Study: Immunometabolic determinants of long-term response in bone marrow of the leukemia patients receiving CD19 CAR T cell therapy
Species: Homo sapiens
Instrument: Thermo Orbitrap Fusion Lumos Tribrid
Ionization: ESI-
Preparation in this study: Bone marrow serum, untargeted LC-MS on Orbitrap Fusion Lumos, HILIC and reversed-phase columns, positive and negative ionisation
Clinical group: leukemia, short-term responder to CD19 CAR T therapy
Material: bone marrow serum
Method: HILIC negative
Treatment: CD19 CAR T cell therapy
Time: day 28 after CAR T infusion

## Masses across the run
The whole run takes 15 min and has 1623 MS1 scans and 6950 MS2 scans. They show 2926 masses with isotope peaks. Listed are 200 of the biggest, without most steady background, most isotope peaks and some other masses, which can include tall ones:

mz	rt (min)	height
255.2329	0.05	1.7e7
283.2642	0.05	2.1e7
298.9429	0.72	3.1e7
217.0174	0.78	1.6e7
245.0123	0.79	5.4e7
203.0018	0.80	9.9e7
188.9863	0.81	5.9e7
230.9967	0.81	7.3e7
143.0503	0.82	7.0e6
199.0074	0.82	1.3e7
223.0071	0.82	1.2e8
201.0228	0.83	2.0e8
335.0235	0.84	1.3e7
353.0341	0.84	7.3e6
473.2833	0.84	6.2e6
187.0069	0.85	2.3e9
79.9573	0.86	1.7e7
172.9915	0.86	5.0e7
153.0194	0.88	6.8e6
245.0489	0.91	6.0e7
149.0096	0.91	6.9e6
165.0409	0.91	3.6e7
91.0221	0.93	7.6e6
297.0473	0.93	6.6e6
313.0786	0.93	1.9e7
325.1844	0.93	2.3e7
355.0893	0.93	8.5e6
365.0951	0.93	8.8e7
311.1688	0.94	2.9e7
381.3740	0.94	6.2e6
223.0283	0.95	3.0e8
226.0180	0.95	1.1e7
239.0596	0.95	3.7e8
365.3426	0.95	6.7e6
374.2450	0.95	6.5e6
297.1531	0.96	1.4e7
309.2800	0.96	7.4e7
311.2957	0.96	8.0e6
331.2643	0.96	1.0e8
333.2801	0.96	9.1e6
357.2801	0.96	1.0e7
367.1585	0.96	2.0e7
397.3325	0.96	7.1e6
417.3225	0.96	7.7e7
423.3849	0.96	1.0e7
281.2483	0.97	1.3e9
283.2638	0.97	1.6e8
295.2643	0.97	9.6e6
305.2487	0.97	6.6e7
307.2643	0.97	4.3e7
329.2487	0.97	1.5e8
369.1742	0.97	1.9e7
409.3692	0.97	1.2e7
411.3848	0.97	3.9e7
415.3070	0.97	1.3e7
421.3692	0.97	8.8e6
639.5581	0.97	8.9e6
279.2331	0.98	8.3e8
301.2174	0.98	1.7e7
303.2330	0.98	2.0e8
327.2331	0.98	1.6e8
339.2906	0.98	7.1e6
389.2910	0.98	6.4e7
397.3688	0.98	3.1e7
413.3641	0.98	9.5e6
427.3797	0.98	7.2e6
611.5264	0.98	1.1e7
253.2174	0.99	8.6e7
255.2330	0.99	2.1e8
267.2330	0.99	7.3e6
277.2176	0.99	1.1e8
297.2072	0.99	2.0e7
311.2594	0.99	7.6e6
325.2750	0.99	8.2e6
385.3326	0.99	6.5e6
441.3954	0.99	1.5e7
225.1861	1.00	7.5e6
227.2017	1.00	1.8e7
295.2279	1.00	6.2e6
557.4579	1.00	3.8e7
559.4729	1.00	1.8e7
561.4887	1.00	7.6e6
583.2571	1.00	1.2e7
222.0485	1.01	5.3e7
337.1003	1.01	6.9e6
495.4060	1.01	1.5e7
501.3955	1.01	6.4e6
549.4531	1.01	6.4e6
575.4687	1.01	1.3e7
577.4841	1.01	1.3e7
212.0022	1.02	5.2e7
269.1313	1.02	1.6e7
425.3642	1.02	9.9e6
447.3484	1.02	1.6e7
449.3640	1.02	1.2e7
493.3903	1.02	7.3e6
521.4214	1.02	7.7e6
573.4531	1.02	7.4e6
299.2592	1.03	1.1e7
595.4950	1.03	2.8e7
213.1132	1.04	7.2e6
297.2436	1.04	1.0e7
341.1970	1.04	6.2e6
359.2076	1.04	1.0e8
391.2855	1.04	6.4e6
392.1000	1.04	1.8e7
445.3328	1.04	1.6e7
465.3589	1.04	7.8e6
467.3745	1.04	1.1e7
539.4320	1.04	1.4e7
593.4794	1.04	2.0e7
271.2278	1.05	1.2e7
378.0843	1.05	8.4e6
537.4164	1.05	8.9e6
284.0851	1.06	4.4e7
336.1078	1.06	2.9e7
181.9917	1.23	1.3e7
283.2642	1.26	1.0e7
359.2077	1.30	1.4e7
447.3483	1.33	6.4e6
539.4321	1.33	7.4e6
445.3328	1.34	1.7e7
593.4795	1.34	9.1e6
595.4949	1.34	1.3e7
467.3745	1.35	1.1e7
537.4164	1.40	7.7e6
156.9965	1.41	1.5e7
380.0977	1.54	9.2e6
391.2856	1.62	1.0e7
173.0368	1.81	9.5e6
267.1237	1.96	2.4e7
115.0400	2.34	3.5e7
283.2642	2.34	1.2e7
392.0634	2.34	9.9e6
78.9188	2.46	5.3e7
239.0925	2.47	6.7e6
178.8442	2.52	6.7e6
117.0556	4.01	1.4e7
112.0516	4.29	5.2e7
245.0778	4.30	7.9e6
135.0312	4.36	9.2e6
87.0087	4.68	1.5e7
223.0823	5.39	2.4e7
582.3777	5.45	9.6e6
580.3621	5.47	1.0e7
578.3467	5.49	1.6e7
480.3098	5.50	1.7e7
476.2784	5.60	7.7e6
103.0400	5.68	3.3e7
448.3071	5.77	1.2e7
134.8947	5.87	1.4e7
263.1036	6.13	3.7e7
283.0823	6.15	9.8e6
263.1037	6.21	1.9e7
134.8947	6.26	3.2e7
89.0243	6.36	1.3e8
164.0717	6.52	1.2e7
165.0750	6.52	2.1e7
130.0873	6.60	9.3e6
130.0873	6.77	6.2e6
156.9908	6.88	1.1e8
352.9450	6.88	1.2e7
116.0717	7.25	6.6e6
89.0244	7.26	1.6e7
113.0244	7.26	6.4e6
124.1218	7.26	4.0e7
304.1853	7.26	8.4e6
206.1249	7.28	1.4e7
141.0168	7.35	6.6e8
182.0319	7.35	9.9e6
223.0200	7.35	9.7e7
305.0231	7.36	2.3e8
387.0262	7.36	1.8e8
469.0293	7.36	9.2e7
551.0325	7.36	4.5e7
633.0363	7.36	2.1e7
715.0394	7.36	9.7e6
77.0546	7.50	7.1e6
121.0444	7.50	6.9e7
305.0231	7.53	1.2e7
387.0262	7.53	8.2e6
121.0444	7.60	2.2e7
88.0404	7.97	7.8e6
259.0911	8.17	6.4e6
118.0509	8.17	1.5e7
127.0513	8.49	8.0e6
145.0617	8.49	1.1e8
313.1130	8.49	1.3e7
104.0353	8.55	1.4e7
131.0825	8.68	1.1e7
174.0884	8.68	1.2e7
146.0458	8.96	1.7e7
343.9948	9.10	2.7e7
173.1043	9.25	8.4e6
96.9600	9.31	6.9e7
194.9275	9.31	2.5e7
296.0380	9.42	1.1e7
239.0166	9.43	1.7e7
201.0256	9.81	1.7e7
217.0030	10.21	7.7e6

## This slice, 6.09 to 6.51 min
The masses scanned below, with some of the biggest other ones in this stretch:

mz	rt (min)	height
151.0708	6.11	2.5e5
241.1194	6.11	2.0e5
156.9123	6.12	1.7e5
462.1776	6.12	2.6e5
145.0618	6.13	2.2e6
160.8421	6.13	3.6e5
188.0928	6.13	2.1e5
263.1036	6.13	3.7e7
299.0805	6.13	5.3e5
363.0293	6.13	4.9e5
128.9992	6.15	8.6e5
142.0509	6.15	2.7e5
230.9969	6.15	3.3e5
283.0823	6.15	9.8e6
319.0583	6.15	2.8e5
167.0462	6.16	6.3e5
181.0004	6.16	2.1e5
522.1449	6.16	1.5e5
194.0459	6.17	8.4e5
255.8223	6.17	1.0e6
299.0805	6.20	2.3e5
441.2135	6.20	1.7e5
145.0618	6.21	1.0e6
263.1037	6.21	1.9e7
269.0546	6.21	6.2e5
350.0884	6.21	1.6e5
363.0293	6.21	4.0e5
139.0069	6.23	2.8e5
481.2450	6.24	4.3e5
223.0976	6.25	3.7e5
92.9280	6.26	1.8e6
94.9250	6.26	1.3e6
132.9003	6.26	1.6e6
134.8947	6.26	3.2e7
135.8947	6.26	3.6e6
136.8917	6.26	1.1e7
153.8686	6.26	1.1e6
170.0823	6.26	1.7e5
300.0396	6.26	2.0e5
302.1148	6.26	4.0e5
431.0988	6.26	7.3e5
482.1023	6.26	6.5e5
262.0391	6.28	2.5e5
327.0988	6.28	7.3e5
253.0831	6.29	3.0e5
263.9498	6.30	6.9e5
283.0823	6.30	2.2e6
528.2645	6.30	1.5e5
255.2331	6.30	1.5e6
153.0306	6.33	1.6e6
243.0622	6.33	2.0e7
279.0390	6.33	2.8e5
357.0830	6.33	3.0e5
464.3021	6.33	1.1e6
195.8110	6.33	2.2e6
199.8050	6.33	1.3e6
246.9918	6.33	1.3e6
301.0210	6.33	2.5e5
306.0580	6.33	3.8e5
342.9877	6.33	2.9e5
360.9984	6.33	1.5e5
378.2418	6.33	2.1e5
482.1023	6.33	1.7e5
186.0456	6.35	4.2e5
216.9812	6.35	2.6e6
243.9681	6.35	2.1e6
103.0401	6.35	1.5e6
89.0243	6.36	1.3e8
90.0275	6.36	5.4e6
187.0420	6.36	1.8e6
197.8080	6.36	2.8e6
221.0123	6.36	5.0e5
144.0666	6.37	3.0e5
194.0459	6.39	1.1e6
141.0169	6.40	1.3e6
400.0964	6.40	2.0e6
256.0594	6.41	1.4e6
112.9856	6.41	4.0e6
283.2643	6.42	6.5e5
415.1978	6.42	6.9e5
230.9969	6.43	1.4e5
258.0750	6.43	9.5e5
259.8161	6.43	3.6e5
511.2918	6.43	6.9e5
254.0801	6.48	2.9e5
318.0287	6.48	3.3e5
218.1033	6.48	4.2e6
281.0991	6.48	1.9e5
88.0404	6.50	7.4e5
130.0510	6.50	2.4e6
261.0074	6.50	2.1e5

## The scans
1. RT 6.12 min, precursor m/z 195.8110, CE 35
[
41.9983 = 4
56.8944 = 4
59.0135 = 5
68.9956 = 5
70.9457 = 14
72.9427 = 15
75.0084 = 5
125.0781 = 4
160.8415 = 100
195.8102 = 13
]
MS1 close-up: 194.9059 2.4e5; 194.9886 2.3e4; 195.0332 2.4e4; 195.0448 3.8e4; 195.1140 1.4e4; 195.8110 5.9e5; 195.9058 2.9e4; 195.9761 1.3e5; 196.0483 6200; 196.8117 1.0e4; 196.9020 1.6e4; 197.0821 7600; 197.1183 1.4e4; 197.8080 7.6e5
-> Likely inorganic or metal-containing ion.

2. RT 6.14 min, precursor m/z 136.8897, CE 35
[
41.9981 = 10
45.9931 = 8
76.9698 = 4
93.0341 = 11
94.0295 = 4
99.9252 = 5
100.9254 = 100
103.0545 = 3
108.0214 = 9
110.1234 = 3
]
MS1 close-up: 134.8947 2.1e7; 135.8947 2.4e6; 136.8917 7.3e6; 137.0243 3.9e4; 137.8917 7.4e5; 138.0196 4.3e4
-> Likely inorganic or metal-containing ion. A better scan would help confirm this.

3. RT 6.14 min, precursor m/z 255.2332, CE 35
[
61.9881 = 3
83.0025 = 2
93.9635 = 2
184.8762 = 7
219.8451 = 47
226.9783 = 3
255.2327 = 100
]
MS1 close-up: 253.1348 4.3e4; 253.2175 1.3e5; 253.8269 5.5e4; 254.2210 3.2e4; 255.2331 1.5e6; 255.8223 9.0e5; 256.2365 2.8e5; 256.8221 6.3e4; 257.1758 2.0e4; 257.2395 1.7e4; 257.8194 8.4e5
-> Tentative composition C16H31O2-.

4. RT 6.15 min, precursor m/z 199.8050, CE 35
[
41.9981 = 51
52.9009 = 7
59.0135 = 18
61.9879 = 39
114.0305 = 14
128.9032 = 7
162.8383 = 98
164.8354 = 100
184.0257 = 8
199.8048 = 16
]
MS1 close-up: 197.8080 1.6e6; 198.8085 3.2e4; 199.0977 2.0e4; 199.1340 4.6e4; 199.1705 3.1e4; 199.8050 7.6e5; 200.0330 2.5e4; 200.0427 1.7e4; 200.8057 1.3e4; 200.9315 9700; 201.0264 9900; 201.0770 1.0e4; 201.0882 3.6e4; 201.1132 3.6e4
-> Likely inorganic or metal-containing ion.

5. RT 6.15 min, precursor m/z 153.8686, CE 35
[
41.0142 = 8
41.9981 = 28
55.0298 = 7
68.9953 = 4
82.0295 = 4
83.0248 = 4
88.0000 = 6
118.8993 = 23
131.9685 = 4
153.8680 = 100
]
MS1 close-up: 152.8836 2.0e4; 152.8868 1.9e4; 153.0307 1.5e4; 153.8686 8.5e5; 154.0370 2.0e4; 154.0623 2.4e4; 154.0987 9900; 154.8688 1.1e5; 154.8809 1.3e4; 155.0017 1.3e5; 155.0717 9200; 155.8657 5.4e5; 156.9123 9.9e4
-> No formula scored well. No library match.

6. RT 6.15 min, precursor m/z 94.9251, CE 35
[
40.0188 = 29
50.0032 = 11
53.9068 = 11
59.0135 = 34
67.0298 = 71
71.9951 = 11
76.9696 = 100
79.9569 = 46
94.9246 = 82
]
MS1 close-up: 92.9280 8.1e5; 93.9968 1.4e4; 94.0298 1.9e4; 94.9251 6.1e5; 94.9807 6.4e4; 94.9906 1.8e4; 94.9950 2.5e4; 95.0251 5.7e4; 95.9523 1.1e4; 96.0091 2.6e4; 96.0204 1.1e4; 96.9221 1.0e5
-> Likely inorganic or metal-containing ion.

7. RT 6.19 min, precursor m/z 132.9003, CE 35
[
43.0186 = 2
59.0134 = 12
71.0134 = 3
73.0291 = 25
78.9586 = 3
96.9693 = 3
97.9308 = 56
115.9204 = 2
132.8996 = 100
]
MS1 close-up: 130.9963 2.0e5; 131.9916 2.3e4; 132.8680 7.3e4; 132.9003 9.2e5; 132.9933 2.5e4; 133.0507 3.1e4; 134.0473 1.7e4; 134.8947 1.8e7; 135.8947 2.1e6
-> No formula scored well. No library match.

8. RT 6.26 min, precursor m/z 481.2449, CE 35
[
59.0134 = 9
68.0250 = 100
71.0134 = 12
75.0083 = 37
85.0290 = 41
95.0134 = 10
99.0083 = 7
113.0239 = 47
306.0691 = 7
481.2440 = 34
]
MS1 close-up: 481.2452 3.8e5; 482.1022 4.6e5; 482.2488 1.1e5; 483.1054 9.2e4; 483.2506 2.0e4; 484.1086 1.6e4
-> C25H37O9-; most likely C25H38O9 as [M-H]-. No structure assigned.
Fragment ions:
481.2440: C25H37O9- (precursor)
113.0239: C5H5O3-
99.0083: C4H3O3-
95.0134: C5H3O2-
85.0290: C4H5O2-
75.0083: C2H3O3-
71.0134: C3H3O2-
59.0134: C2H3O2-
Candidates for C25H38O9 [M-H]-, with the chance of each:
11-beta-hydroxyandrosterone-3-glucuronide, CC12CC(O)C3C(CCC4CC(OC5OC(C(=O)O)C(O)C(O)C5O)CCC43C)C1CCC2=O: 22%
CC12CCC3C(CCC4CC(OC5OC(C(=O)O)C(O)C(O)C5O)CC(O)C43C)C1CCC2=O: 4%
other: 74%

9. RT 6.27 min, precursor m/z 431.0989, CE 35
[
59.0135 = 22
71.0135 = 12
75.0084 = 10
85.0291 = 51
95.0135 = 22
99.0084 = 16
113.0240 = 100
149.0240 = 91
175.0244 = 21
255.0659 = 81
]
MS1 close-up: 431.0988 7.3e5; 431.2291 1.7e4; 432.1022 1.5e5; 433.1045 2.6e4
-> Composition C21H19O10-; not identified further.
Fragment ions:
255.0659: C15H11O4-
175.0244: C6H7O6-
149.0240: C8H5O3-
113.0240: C5H5O3-
99.0084: C4H3O3-
95.0135: C5H3O2-
85.0291: C4H5O2-
75.0084: C2H3O3-
71.0135: C3H3O2-
59.0135: C2H3O2-

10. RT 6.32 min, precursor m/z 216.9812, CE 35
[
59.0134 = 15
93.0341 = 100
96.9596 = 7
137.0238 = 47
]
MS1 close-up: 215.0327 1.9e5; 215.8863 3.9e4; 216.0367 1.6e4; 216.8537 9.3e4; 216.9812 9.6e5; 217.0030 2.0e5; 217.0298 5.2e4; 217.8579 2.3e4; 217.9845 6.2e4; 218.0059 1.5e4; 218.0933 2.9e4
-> C7H5O6S-; most likely C7H6O6S as [M-H]-. No structure assigned.
Fragment ions:
137.0238: C7H5O3-
96.9596: HO4S-
93.0341: C6H5O-

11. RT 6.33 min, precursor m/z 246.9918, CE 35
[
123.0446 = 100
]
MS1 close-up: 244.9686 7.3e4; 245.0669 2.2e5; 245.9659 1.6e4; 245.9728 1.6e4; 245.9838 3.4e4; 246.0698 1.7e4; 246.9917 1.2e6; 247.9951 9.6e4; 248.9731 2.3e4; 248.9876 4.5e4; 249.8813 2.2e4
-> C8H7O7S-; most likely C8H8O7S as [M-H]-. No structure assigned.
Fragment ions:
123.0446: C7H7O2-
Candidates for C8H8O7S [M-H]-, with the chance of each:
2-[4-hydroxy-3-(sulfooxy)phenyl]acetic acid, O=C(O)Cc1ccc(O)c(OS(=O)(=O)O)c1: 12%
Sulfonyloxydihydroxyphenylacetic acid, O=C(O)Cc1ccc(OS(=O)(=O)O)c(O)c1: 9%
other: 79%

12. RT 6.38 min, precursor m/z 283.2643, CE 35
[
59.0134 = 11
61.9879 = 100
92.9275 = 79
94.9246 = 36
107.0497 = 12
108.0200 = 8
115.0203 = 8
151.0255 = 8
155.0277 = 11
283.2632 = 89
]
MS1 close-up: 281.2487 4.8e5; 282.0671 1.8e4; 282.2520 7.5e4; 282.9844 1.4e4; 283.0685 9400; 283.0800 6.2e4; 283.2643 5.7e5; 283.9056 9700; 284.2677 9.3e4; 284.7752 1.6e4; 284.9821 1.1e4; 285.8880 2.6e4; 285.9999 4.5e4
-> Tentative composition C18H35O2-. Some main peaks are unassigned, so the spectrum may be mixed.

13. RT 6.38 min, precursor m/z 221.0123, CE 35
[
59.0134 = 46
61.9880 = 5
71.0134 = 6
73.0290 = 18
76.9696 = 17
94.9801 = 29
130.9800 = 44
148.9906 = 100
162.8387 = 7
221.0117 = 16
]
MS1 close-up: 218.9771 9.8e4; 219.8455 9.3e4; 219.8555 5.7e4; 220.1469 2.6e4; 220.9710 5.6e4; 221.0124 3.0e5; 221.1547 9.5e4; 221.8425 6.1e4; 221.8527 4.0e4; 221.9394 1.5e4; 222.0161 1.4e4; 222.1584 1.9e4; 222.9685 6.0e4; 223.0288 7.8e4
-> Formula candidates: C7H9O6S- 0.88. If right, neutral C7H10O6S, [M-H]-. Under C7H9O6S-: fragment formulas: 148.9906 C4H5O4S-, 130.9800 C4H3O3S-, 94.9801 CH3O3S-, 76.9696 CHO2S-, 73.0290 C3H5O2-, 71.0134 C3H3O2-, 59.0134 C2H3O2-. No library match.

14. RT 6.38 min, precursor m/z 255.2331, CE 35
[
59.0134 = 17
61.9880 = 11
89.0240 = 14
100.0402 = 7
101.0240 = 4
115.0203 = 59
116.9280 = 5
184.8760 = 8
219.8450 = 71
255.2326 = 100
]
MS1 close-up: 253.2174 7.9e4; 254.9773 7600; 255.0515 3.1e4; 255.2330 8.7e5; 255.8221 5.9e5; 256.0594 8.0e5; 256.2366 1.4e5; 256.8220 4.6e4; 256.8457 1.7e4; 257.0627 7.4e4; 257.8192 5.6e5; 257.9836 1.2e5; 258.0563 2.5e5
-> Tentative composition C16H31O2-.

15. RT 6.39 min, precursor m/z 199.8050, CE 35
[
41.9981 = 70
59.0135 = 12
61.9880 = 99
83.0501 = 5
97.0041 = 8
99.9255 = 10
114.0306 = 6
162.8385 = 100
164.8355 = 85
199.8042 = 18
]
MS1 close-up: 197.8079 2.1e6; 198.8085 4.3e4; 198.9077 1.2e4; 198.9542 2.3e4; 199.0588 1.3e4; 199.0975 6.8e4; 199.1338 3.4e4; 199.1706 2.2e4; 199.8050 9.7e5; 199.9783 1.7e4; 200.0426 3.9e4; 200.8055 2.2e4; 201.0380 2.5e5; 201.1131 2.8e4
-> Likely inorganic or metal-containing ion.

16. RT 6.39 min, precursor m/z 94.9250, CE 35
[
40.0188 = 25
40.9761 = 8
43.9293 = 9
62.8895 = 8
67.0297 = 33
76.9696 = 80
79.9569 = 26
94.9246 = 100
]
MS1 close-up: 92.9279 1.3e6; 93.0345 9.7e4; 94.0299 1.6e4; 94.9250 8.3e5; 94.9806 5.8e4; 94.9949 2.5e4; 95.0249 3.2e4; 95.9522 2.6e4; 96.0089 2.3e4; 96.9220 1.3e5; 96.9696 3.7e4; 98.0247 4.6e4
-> Likely inorganic or metal-containing ion.

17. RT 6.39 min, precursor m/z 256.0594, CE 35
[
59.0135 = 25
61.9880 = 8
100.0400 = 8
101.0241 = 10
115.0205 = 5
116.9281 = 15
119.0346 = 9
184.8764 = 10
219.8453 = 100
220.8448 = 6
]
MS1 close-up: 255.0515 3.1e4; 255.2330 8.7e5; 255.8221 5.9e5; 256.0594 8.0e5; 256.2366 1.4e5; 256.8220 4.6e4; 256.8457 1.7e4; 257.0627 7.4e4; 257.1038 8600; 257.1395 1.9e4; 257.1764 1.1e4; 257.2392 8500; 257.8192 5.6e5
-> Tentative composition C8H15ClNO6-. Some main peaks are unassigned, so the spectrum may be mixed.

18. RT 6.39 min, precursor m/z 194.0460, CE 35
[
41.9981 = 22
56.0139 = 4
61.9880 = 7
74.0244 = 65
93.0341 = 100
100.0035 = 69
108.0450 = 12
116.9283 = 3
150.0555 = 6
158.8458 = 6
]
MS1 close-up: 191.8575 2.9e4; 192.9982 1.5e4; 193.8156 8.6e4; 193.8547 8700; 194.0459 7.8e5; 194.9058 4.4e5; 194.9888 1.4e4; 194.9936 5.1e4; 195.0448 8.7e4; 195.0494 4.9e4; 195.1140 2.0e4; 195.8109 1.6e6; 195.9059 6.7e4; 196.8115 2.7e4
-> Composition C9H8NO4-; not identified further.
Fragment ions:
150.0555: C8H8NO2-
108.0450: C6H6NO-
100.0035: C3H2NO3-
93.0341: C6H5O-
74.0244: C2H4NO2-
41.9981: CNO-

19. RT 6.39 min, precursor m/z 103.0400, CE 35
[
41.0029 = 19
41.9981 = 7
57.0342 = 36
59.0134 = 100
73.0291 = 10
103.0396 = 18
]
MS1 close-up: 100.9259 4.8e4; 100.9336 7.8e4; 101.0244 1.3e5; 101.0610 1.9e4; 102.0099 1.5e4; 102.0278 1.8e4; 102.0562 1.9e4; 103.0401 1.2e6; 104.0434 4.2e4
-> Composition C4H7O3-; not identified further.
Fragment ions:
103.0396: C4H7O3- (precursor)
73.0291: C3H5O2-
59.0134: C2H3O2-
57.0342: C3H5O-
41.0029: C2HO-

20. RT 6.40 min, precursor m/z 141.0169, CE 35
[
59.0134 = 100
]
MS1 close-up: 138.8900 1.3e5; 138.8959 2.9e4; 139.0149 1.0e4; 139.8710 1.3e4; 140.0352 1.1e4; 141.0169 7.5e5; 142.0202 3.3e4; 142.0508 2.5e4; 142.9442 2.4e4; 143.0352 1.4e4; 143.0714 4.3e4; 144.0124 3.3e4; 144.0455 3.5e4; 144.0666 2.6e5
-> Composition C4H6NaO4-; not identified further. This ion alone may not settle the call.
Fragment ions:
59.0134: C2H3O2-

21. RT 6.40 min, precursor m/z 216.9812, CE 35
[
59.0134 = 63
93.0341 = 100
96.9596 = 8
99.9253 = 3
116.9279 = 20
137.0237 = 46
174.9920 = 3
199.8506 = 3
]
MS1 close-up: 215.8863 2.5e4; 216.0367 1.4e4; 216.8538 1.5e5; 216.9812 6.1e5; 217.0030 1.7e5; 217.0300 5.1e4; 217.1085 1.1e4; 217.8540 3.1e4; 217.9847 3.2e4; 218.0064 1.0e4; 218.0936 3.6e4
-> C7H5O6S-; most likely C7H6O6S as [M-H]-. No structure assigned.
Fragment ions:
137.0237: C7H5O3-
96.9596: HO4S-
93.0341: C6H5O-

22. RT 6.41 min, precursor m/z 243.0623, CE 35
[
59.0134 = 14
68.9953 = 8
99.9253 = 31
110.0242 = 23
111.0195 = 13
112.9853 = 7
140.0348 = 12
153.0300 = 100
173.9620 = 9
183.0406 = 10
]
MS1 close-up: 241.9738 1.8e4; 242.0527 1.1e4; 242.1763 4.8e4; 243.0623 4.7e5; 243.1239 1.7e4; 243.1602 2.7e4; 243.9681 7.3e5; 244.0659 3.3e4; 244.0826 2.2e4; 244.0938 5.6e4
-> C9H11N2O6-; most likely C9H12N2O6 as [M-H]-. No structure assigned.
Fragment ions:
183.0406: C7H7N2O4-
153.0300: C6H5N2O3-
140.0348: C6H6NO3-
111.0195: C4H3N2O2-
110.0242: C5H4NO2-
59.0134: C2H3O2-
Candidates for C9H12N2O6 [M-H]-, with the chance of each:
Pseudouridine, O=c1[nH]cc(C2OC(CO)C(O)C2O)c(=O)[nH]1: 22%
5-(3,4,5-trihydroxyoxan-2-yl)-1H-pyrimidine-2,4-dione, O=c1[nH]cc(C2OCC(O)C(O)C2O)c(=O)[nH]1: 5%
O=C1C=NC(C2OC(CO)C(O)C2O)C(=O)N1: 3%
other: 70%

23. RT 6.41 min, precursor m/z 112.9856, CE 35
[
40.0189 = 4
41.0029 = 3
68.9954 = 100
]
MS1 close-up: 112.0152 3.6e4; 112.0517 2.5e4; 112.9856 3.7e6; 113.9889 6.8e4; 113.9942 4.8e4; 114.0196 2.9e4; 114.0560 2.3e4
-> Tentatively Trifluoroacetic acid, O=C(O)C(F)(F)F or a related isomer (C2HF3O2, [M-H]-).
Fragment ions:
68.9954: CF3-
Candidates for C2HF3O2 [M-H]-, with the chance of each:
Trifluoroacetic acid, O=C(O)C(F)(F)F: 49%
other: 51%

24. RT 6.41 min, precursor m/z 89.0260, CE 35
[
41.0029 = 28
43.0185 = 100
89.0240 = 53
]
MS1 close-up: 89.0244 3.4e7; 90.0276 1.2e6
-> Composition C3H5O3-; not identified further.
Fragment ions:
89.0240: C3H5O3- (precursor)
43.0185: C2H3O-
41.0029: C2HO-

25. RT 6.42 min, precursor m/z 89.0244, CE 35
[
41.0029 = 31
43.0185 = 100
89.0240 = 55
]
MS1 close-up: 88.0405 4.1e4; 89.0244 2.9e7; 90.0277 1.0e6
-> Composition C3H5O3-; not identified further.
Fragment ions:
89.0240: C3H5O3- (precursor)
43.0185: C2H3O-
41.0029: C2HO-

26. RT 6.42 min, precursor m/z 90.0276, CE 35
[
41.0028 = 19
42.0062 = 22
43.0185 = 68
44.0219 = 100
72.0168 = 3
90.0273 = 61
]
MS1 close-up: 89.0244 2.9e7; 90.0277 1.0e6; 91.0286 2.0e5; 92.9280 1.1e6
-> Composition C3H5O3-; not identified further. The selected precursor is its M+1 isotope peak.

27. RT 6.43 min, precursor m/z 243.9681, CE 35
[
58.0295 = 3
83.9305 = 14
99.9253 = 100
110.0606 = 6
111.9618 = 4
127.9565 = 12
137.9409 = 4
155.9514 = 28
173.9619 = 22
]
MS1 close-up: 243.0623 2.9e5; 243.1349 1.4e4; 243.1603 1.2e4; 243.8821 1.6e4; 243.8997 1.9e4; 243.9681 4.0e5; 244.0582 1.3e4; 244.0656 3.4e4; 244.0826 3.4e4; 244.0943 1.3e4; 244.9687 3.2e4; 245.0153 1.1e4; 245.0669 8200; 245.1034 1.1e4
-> Likely inorganic or metal-containing ion.

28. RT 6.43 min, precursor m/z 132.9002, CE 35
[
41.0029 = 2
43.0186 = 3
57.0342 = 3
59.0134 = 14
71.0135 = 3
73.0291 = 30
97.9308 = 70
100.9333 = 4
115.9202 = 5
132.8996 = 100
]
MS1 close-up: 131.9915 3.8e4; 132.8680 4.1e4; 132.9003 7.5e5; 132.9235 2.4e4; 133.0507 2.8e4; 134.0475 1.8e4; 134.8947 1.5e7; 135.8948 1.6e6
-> No formula scored well. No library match.

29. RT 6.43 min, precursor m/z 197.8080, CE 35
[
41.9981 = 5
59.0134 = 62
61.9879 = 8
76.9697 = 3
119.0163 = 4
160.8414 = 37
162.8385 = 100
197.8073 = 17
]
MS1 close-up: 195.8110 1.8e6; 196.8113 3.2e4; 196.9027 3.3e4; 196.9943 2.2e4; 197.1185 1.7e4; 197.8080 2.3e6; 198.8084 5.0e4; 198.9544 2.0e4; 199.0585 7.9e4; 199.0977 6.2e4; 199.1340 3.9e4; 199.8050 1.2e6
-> Likely inorganic or metal-containing ion.

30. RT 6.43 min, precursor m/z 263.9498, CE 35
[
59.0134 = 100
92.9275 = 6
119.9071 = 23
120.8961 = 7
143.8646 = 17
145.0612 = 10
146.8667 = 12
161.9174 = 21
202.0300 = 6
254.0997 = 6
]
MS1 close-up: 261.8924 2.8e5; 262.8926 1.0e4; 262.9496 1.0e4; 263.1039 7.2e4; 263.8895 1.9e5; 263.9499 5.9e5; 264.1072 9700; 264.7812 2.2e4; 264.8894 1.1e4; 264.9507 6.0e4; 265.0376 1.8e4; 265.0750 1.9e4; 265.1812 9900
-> Likely inorganic or metal-containing ion. A better scan would help confirm this.

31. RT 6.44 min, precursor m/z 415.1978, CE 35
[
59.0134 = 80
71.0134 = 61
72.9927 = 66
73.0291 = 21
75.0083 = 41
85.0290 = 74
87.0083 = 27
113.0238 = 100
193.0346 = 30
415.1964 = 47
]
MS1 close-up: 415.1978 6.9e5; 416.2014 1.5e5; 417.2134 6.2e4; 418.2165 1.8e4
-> C20H31O9-; most likely C20H32O9 as [M-H]-. No structure assigned.
Fragment ions:
415.1964: C20H31O9- (precursor)
193.0346: C6H9O7-
113.0238: C5H5O3-
87.0083: C3H3O3-
85.0290: C4H5O2-
75.0083: C2H3O3-
73.0291: C3H5O2-
72.9927: C2HO3-
71.0134: C3H3O2-
59.0134: C2H3O2-

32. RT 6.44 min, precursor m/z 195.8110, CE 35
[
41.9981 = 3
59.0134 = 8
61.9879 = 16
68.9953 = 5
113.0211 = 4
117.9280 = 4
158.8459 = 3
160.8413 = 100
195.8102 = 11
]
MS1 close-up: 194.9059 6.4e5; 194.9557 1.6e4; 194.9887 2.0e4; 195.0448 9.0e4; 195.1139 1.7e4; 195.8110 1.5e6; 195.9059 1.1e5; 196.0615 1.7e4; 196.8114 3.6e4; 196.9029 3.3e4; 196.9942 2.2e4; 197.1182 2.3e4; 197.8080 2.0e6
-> Likely inorganic or metal-containing ion. A better scan would help confirm this.

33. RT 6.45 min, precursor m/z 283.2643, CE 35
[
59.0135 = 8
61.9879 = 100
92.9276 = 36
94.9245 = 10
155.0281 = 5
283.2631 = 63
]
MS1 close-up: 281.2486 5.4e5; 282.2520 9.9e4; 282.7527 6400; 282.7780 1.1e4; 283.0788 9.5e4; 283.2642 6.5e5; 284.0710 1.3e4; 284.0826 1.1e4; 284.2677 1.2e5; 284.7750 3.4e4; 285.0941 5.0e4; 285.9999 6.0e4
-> Tentative composition C18H35O2-. Some main peaks are unassigned, so the spectrum may be mixed.

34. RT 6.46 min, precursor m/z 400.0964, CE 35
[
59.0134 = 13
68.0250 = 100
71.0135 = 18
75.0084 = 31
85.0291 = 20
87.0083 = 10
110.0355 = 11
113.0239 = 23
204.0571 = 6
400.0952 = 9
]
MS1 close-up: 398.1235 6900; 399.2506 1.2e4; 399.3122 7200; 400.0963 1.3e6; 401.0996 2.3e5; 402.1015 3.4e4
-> C16H16F2N3O7-; most likely C16H17F2N3O7 as [M-H]-. No structure assigned.
Fragment ions:
400.0952: C16H16F2N3O7- (precursor)
113.0239: C5H5O3-
110.0355: C4H4N3O-
87.0083: C3H3O3-
85.0291: C4H5O2-
75.0084: C2H3O3-
71.0135: C3H3O2-
59.0134: C2H3O2-
Candidates for C16H17F2N3O7 [M-H]-, with the chance of each:
O=C(O)C1OC(OC(Cn2cncn2)c2ccc(F)cc2F)C(O)C(O)C1O (in silico): 22%
other: 78%

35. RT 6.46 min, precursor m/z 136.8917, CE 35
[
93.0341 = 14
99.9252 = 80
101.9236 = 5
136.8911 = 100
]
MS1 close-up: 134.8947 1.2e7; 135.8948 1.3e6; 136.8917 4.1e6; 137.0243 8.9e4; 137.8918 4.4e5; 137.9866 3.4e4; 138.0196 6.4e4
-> Likely inorganic or metal-containing ion.

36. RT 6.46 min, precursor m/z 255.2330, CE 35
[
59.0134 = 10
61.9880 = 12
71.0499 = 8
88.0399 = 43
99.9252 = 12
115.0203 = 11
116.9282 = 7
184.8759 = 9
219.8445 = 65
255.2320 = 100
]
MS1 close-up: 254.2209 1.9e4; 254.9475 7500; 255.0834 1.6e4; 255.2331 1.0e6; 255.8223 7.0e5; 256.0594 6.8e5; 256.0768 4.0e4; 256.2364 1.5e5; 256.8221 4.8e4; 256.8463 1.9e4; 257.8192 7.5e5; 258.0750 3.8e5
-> Tentative composition C16H31O2-. Some main peaks are unassigned, so the spectrum may be mixed.

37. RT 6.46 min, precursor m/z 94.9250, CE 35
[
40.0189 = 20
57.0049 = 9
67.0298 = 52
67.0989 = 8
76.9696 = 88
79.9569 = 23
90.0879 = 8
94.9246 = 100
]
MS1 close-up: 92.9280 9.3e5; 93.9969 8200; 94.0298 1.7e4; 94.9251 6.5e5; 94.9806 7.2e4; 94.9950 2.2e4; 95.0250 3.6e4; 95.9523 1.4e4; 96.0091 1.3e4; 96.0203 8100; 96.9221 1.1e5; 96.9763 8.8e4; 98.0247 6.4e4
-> Likely inorganic or metal-containing ion.

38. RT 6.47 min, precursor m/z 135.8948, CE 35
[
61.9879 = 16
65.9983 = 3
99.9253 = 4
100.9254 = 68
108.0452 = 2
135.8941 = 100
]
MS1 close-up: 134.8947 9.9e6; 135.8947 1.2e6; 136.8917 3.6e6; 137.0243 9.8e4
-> Likely inorganic or metal-containing ion.

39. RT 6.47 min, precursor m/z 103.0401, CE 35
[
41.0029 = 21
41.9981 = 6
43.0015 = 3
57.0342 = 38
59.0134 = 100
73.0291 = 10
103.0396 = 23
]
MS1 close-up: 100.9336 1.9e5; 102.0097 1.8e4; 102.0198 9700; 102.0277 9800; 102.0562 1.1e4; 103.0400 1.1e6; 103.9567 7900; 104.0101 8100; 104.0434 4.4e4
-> Composition C4H7O3-; not identified further.
Fragment ions:
103.0396: C4H7O3- (precursor)
73.0291: C3H5O2-
59.0134: C2H3O2-
57.0342: C3H5O-
41.0029: C2HO-

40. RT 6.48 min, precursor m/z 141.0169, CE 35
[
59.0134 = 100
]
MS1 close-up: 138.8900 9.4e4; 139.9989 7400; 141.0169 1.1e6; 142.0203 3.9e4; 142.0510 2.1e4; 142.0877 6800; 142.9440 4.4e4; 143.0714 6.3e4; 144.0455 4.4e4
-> Composition C4H6NaO4-; not identified further. This ion alone may not settle the call.
Fragment ions:
59.0134: C2H3O2-

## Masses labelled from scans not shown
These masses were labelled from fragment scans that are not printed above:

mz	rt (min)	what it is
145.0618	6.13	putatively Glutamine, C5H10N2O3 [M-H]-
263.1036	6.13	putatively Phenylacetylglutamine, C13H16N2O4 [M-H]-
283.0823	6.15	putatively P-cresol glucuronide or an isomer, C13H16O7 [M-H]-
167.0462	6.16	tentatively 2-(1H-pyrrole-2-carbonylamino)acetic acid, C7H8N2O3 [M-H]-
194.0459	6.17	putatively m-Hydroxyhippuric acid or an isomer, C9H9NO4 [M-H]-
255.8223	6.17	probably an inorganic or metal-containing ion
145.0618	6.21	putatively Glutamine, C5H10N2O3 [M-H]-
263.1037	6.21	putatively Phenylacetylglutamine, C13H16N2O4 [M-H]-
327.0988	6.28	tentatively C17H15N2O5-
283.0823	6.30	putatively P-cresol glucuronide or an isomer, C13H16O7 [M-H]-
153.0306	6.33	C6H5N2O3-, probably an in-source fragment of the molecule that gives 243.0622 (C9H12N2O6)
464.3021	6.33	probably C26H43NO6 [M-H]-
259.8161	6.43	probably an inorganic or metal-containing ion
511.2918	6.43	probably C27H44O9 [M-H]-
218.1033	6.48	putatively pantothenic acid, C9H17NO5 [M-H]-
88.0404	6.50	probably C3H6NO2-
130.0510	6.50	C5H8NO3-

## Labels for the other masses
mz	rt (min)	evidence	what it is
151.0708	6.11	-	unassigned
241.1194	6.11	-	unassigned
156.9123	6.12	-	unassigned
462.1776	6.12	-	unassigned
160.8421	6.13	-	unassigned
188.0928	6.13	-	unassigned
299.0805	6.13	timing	probably [M+Cl]- of the molecule that gives 263.1036 (putatively Phenylacetylglutamine)
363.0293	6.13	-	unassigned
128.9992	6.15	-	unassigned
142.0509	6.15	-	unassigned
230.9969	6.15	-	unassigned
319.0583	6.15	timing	probably [M+Cl]- of the molecule that gives 283.0823 (putatively P-cresol glucuronide or an isomer)
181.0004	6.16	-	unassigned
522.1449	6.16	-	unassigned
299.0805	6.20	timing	probably [M+Cl]- of the molecule that gives 263.1037 (putatively Phenylacetylglutamine)
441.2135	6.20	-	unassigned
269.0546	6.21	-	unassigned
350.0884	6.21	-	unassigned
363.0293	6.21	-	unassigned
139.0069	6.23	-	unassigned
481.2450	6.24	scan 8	probably C25H38O9 [M-H]-
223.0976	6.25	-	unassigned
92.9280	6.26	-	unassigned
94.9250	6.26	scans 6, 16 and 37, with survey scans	probably an isotope peak of 92.9280
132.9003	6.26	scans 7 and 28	unassigned
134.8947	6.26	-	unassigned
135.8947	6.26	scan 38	probably an inorganic or metal-containing ion
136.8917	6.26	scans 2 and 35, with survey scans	probably an isotope peak of 134.8947
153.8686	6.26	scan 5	unassigned
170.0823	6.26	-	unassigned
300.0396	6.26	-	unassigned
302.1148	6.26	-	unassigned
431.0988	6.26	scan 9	C21H19O10-
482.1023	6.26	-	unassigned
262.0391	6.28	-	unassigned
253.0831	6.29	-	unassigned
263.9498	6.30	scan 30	probably an inorganic or metal-containing ion
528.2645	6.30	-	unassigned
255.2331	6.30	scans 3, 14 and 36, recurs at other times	tentatively C16H31O2- (perhaps background, or a peak's tail)
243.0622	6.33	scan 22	probably C9H12N2O6 [M-H]-
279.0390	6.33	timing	probably [M+Cl]- of the molecule that gives 243.0622 (C9H12N2O6)
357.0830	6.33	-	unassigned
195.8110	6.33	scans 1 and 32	probably an inorganic or metal-containing ion
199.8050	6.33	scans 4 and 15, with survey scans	probably an isotope peak of 197.8080
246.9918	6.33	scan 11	probably C8H8O7S [M-H]-
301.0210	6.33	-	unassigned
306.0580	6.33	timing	probably [M+NO3]- of the molecule that gives 243.0622 (C9H12N2O6)
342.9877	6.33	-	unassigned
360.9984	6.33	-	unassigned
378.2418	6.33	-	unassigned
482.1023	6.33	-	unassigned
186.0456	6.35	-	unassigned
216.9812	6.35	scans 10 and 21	probably C7H6O6S [M-H]-
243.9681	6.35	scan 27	probably an inorganic or metal-containing ion
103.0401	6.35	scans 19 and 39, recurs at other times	C4H7O3- (perhaps background, or a peak's tail)
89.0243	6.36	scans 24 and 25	C3H5O3-
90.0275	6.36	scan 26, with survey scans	probably an isotope peak of 89.0243
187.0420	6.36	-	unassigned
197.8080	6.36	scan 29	probably an inorganic or metal-containing ion
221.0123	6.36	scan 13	unassigned
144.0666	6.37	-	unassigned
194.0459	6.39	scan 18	C9H8NO4-
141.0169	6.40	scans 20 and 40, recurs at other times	probably C4H6NaO4- (perhaps background, or a peak's tail)
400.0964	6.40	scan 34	probably C16H17F2N3O7 [M-H]-
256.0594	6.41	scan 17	tentatively C8H15ClNO6- (the spectrum may be mixed)
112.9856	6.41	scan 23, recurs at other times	tentatively Trifluoroacetic acid or an isomer, C2HF3O2 [M-H]-, usually a lab contaminant (perhaps background, or a peak's tail)
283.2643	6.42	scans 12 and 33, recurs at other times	tentatively C18H35O2- (the spectrum may be mixed) (perhaps background, or a peak's tail)
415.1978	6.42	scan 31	probably C20H32O9 [M-H]-
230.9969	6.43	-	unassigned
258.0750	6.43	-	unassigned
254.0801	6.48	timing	probably [M+Cl]- of the molecule that gives 218.1033 (putatively pantothenic acid)
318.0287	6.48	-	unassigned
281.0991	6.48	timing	probably [M+NO3]- of the molecule that gives 218.1033 (putatively pantothenic acid)
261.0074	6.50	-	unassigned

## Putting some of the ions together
- At 6.13 min, 2 masses probably come from one molecule, putatively Phenylacetylglutamine (C13H16N2O4): 263.1036 [M-H]- and 299.0805 [M+Cl]-.
- At 6.15 min, 2 masses probably come from one molecule, putatively P-cresol glucuronide or an isomer (C13H16O7): 283.0823 [M-H]- and 319.0583 [M+Cl]-.
- At 6.21 min, 2 masses probably come from one molecule, putatively Phenylacetylglutamine (C13H16N2O4): 263.1037 [M-H]- and 299.0805 [M+Cl]-.
- At 6.33 min, 4 masses probably come from one molecule, C9H12N2O6: 243.0622 [M-H]-, 279.0390 [M+Cl]-, 306.0580 [M+NO3]- and 153.0306 fragment.
- At 6.48 min, 3 masses probably come from one molecule, putatively pantothenic acid (C9H17NO5): 218.1033 [M-H]-, 254.0801 [M+Cl]- and 281.0991 [M+NO3]-.